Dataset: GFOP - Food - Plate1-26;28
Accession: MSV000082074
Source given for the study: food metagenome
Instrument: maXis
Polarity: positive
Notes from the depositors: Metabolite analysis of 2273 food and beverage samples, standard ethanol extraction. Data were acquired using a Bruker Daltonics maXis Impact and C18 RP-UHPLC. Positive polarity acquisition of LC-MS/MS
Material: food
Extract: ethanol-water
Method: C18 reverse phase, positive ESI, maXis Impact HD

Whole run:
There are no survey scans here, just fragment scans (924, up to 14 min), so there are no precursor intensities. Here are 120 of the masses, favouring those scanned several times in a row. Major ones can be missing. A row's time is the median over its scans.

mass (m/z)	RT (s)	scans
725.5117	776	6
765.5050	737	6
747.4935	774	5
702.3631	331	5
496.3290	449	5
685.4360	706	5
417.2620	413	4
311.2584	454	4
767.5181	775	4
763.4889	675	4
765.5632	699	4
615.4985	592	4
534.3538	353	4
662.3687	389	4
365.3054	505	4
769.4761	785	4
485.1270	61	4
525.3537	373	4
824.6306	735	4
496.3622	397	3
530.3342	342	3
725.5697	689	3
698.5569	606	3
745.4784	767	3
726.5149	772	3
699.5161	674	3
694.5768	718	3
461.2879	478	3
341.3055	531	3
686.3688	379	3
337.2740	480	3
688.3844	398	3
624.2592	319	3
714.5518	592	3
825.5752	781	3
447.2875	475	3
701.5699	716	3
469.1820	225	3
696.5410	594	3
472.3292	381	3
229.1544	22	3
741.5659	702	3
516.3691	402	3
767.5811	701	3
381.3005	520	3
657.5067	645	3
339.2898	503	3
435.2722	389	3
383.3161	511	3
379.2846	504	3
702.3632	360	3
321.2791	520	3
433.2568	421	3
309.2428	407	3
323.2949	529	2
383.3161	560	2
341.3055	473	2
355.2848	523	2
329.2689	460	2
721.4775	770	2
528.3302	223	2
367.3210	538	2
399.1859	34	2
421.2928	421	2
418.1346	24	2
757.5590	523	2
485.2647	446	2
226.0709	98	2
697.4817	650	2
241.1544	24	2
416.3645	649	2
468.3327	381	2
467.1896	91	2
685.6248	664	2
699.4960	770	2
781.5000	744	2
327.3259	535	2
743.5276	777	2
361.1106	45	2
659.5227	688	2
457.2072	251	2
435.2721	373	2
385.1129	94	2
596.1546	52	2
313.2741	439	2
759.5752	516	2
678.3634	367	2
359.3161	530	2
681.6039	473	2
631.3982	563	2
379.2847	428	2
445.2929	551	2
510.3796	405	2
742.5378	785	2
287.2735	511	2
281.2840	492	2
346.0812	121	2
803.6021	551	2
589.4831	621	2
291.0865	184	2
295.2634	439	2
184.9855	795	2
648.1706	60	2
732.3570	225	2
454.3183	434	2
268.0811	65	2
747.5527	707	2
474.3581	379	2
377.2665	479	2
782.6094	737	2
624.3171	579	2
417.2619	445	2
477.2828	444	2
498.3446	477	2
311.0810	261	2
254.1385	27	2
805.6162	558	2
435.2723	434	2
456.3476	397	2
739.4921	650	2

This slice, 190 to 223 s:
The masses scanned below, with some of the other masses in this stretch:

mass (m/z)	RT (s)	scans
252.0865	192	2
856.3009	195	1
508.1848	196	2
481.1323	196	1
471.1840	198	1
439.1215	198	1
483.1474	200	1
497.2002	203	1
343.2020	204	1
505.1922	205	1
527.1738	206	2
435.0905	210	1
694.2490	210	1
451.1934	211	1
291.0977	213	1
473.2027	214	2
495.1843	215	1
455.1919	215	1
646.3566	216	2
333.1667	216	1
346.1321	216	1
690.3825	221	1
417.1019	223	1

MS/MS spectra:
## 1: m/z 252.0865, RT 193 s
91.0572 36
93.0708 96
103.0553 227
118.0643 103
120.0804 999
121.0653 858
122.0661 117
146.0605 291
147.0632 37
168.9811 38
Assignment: C12H14NO5+; most likely C12H13NO5 as [M+H]+. No structure assigned. Confidence 0.93.
Chance of each structure for C12H13NO5 [M+H]+: 0.18 n-carboxyacetyl-d-phenylalanine, O=C(O)CC(=O)NC(Cc1ccccc1)C(=O)O | 0.09 COC(=O)C(Cc1ccccc1)NC(=O)C(=O)O (in silico) | 0.73 none of these
Peak formulas, by exact mass: 93.0708 C7H9+ | 103.0553 C8H7+ | 120.0804 C8H10N+ | 121.0653 C8H9O+ | 146.0605 C9H8NO+

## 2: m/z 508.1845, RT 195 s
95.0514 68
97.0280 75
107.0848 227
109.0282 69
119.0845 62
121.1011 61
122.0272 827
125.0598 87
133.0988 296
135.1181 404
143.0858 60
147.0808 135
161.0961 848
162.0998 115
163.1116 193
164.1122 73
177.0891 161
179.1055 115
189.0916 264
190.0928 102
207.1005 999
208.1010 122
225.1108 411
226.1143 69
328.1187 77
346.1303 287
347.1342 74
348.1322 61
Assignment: C21H34NO11S+; most likely C21H33NO11S as [M+H]+. No structure assigned. Confidence 0.91.
Peak formulas, by exact mass: 97.0280 C5H5O2+ | 107.0848 C8H11+ | 109.0282 C6H5O2+ | 121.1011 C9H13+ | 122.0272 C3H8NO2S+ | 125.0598 C7H9O2+ | 135.1181 C10H15+ | 143.0858 C11H11+ | 147.0808 C10H11O+ | 161.0961 C11H13O+ | 163.1116 C11H15O+ | 189.0916 C12H13O2+ | 328.1187 C18H18NO5+ | 346.1303 C18H20NO6+

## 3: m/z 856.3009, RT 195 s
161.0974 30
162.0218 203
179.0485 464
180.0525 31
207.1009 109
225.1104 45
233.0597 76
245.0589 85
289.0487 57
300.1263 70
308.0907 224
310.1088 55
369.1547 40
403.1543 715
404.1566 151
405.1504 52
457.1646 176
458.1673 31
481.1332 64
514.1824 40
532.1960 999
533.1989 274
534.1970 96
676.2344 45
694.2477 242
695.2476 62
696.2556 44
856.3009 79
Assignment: Precursor loses C6H10O5 to 694.2477, C12H20O10 to 532.1960.

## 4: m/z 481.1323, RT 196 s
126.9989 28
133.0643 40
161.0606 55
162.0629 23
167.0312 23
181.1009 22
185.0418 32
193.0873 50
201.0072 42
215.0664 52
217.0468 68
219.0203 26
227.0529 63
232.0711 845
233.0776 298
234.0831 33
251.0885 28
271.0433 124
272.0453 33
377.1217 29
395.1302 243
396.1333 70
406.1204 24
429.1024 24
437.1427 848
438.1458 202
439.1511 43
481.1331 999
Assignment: C20H26NaO12+; most likely C20H26O12 as [M+Na]+. No structure assigned. Confidence 0.95.
Chance of each structure for C20H26O12 [M+Na]+: 0.20 COc1cc(C=CCO)cc(OC)c1OC1OC(COC(=O)CC(=O)O)C(O)C(O)C1O (in silico) | 0.80 none of these
Peak formulas, by exact mass: 133.0643 C9H9O+ | 161.0606 C10H9O2+ | 193.0873 C11H13O3+ | 217.0468 C10H10NaO4+ | 227.0529 C8H12NaO6+ | 232.0711 C11H13NaO4+• | 271.0433 C9H12NaO8+ | 437.1427 C19H26NaO10+ | 481.1331 C20H26NaO12+ (precursor)

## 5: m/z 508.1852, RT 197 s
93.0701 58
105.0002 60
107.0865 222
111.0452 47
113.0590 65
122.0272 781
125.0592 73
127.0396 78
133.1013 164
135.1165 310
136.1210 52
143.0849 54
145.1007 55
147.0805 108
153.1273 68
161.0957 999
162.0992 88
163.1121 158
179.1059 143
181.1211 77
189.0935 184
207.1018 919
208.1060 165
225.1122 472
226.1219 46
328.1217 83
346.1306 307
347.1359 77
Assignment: C21H34NO11S+; most likely C21H33NO11S as [M+H]+. No structure assigned. Confidence 0.92.
Peak formulas, by exact mass: 93.0701 C7H9+ | 105.0002 C3H5O2S+ | 107.0865 C8H11+ | 111.0452 C6H7O2+ | 113.0590 C6H9O2+ | 122.0272 C3H8NO2S+ | 125.0592 C7H9O2+ | 127.0396 C6H7O3+ | 133.1013 C10H13+ | 135.1165 C10H15+ | 143.0849 C11H11+ | 145.1007 C11H13+ | 147.0805 C10H11O+ | 153.1273 C10H17O+ | 161.0957 C11H13O+ | 163.1121 C11H15O+ | 207.1018 C12H15O3+ | 225.1122 C12H17O4+ | 328.1217 C15H22NO5S+ | 346.1306 C18H20NO6+

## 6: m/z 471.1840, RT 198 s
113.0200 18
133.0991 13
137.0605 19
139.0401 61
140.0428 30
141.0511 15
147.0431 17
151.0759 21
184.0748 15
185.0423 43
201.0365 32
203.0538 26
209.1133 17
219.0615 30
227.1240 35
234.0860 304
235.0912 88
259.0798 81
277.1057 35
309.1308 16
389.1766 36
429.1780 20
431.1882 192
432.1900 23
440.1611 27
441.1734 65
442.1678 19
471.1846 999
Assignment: Best ion formula, uncertain: C20H32NaO11+. Confidence 0.82.
Chance of each structure for C20H32O11 [M+Na]+: 0.16 COc1cc(OC(CO)COC2OC(CO)C(O)C(O)C2O)c(OC)cc1CCCO | 0.11 COc1cc(CCCO)cc(OC)c1OC(CO)COC1OC(CO)C(O)C(O)C1O (in silico) | 0.06 COC(=O)C1=COC(OC2OC(CO)C(O)C(O)C2O)C2C(C)OC(OC(C)C)CC12 | 0.67 none of these
Peak formulas, by exact mass: 137.0605 C8H9O2+ | 139.0401 C7H7O3+ | 151.0759 C9H11O2+ | 185.0423 C6H10NaO5+ | 201.0365 C6H10NaO6+ | 203.0538 C6H12NaO6+ | 234.0860 C11H15NaO4+• | 259.0798 C9H16NaO7+ | 277.1057 C13H18NaO5+ | 309.1308 C14H22NaO6+ | 429.1780 C20H29O10+ | 441.1734 C19H30NaO10+ | 471.1846 C20H32NaO11+ (precursor)

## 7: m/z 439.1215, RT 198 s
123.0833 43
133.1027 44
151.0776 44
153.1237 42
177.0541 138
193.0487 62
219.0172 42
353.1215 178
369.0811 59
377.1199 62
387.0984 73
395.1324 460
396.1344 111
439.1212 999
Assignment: Ion formula C18H24NaO11+; adduct and structure open. Confidence 0.94.
Peak formulas, by exact mass: 177.0541 C10H9O3+ | 353.1215 C15H22NaO8+ | 377.1199 C17H22NaO8+ | 395.1324 C17H24NaO9+ | 439.1212 C18H24NaO11+ (precursor)

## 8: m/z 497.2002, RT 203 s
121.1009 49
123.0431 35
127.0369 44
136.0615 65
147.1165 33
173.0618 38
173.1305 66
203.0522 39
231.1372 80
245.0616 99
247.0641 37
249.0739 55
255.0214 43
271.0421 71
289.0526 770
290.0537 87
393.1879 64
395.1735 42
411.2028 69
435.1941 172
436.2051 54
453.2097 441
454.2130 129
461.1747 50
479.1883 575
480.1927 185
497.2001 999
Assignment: C22H34NaO11+; most likely C22H34O11 as [M+Na]+. No structure assigned. Confidence 0.91.
Peak formulas, by exact mass: 121.1009 C9H13+ | 127.0369 C4H8NaO3+ | 147.1165 C11H15+ | 203.0522 C6H12NaO6+ | 249.0739 C11H14NaO5+ | 271.0421 C9H12NaO8+ | 289.0526 C9H14NaO9+ | 393.1879 C19H30NaO7+ | 411.2028 C21H31O8+ | 453.2097 C21H34NaO9+ | 479.1883 C22H32NaO10+ | 497.2001 C22H34NaO11+ (precursor)

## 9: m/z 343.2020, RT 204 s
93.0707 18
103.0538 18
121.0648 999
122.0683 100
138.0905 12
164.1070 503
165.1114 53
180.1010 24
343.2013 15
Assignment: C20H27N2O3+; most likely C20H26N2O3 as [M+H]+. No structure assigned. Confidence 0.74.
Peak formulas, by exact mass: 121.0648 C8H9O+ | 164.1070 C10H14NO+ | 343.2013 C20H27N2O3+ (precursor)

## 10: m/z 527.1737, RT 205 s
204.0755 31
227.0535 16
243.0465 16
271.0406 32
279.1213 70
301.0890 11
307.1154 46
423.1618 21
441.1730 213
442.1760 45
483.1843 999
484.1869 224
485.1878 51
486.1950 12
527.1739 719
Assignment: C22H32NaO13+; most likely C22H32O13 as [M+Na]+. No structure assigned. Confidence 0.98.
Peak formulas, by exact mass: 279.1213 C13H20NaO5+ | 307.1154 C14H20NaO6+ | 441.1730 C19H30NaO10+ | 483.1843 C21H32NaO11+ | 527.1739 C22H32NaO13+ (precursor)

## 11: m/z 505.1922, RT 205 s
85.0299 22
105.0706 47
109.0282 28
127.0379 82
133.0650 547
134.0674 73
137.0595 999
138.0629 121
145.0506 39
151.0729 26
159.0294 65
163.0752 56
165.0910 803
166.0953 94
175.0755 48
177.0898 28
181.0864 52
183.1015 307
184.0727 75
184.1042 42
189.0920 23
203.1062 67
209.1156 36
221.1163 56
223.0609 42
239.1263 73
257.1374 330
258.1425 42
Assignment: Appears at about the same time as scan 10, and the two masses fit one molecule, C22H32O13, as [M+Na]+ there and [M+H]+ here. That would make the ion C22H33O13+.
Peak formulas, by exact mass: 105.0706 C8H9+ | 133.0650 C9H9O+ | 137.0595 C8H9O2+ | 159.0294 C6H7O5+ | 163.0752 C10H11O2+ | 165.0910 C10H13O2+ | 175.0755 C11H11O2+ | 181.0864 C10H13O3+ | 183.1015 C10H15O3+ | 203.1062 C13H15O2+ | 223.0609 C11H11O5+

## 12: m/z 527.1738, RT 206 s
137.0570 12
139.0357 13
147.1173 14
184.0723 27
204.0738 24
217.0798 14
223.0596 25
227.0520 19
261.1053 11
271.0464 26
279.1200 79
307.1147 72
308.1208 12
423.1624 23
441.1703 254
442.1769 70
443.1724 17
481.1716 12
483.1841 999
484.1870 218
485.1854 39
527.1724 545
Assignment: C22H32NaO13+; most likely C22H32O13 as [M+Na]+. No structure assigned. Confidence 0.98.
Peak formulas, by exact mass: 279.1200 C13H20NaO5+ | 307.1147 C14H20NaO6+ | 483.1841 C21H32NaO11+ | 527.1724 C22H32NaO13+ (precursor)

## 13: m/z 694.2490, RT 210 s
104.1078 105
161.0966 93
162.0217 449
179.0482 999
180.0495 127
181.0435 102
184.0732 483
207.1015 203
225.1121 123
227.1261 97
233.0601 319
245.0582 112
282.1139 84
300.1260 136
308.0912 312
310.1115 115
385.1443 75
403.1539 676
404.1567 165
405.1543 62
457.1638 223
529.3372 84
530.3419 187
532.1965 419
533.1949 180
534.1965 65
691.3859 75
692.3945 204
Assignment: Precursor loses C6H10O5 to 532.1965. Low-mass fragments fit 104.1078 C5H14NO+.

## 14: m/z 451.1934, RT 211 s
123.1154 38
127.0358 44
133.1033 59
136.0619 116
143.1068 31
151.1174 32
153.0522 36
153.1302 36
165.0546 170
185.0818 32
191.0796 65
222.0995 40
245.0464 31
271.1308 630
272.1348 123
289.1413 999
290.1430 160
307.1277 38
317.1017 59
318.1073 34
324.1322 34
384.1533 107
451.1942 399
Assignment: Precursor loses C6H10O5 to 289.1413, C6H12O6 to 271.1308. Low-mass fragments fit 136.0619 C5H6N5+.

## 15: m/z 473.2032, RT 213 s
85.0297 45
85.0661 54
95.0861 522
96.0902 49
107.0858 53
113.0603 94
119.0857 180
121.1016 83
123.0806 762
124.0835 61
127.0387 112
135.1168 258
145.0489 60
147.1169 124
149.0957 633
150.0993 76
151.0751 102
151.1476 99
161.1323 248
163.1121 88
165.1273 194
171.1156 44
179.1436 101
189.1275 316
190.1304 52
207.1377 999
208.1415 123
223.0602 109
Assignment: Ion formula C22H33O11+; adduct and structure open. Confidence 0.99.
Peak formulas, by exact mass: 95.0861 C7H11+ | 107.0858 C8H11+ | 113.0603 C6H9O2+ | 119.0857 C9H11+ | 121.1016 C9H13+ | 123.0806 C8H11O+ | 127.0387 C6H7O3+ | 135.1168 C10H15+ | 145.0489 C6H9O4+ | 147.1169 C11H15+ | 149.0957 C10H13O+ | 151.0751 C9H11O2+ | 151.1476 C11H19+ | 161.1323 C12H17+ | 163.1121 C11H15O+ | 165.1273 C11H17O+ | 179.1436 C12H19O+ | 189.1275 C13H17O+ | 207.1377 C13H19O2+ | 223.0602 C11H11O5+

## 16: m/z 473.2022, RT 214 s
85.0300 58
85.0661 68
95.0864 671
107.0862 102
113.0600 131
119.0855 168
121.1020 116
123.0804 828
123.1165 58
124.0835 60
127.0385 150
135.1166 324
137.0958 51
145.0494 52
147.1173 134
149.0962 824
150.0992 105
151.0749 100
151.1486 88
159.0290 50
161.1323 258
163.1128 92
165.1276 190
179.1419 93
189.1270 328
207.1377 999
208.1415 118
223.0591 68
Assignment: Ion formula C22H33O11+; adduct and structure open. Confidence 0.99.
Peak formulas, by exact mass: 95.0864 C7H11+ | 107.0862 C8H11+ | 113.0600 C6H9O2+ | 119.0855 C9H11+ | 121.1020 C9H13+ | 123.0804 C8H11O+ | 123.1165 C9H15+ | 127.0385 C6H7O3+ | 135.1166 C10H15+ | 137.0958 C9H13O+ | 145.0494 C6H9O4+ | 147.1173 C11H15+ | 149.0962 C10H13O+ | 151.0749 C9H11O2+ | 151.1486 C11H19+ | 159.0290 C6H7O5+ | 161.1323 C12H17+ | 163.1128 C11H15O+ | 165.1276 C11H17O+ | 189.1270 C13H17O+ | 207.1377 C13H19O2+

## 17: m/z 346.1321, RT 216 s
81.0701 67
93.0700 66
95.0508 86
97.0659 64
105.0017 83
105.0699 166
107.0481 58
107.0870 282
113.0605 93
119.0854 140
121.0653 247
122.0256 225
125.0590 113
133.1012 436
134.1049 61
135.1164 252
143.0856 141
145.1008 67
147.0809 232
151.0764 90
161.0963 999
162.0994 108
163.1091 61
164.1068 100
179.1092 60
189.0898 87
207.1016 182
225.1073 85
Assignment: Low-mass fragments fit 145.1008 C11H13+, 143.0856 C11H11+, 135.1164 C10H15+, 133.1012 C10H13+, 121.0653 C8H9O+, 119.0854 C9H11+, 113.0605 C6H9O2+, 105.0699 C8H9+, 93.0700 C7H9+, 81.0701 C6H9+.

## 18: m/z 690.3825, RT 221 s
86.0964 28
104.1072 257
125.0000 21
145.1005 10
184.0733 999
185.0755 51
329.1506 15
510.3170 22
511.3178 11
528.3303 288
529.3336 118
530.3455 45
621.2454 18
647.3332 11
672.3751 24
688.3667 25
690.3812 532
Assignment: Ranked ion formulas (unconfirmed): C35H57NNaO11+ 0.41. Precursor loses C6H10O5 to 528.3303. Low-mass fragments fit 104.1072 C5H14NO+. Commonly read as 104.1072 (choline), though other structures fit.

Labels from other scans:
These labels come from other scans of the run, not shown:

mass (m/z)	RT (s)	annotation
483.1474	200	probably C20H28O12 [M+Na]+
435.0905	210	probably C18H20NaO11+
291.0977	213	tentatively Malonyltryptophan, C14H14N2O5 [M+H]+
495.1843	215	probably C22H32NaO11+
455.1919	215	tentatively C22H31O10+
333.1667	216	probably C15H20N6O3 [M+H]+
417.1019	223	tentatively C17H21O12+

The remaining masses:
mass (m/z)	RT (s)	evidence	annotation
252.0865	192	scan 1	probably C12H13NO5 [M+H]+
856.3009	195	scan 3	unknown
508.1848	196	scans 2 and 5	probably C21H33NO11S [M+H]+
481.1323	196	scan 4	probably C20H26O12 [M+Na]+
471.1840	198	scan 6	tentatively C20H32NaO11+
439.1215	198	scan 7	C18H24NaO11+
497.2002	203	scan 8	probably C22H34O11 [M+Na]+
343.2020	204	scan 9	probably C20H26N2O3 [M+H]+
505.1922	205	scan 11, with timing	probably [M+H]+ of the molecule that gives 527.1738 (C22H32O13)
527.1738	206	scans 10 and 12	probably C22H32O13 [M+Na]+
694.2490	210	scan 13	unknown
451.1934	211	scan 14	unknown
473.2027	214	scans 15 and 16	C22H33O11+
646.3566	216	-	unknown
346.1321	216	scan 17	unknown
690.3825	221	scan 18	unknown

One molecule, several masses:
- At 206 s, 2 masses probably come from one molecule, C22H32O13: 527.1738 [M+Na]+ and 505.1922 [M+H]+.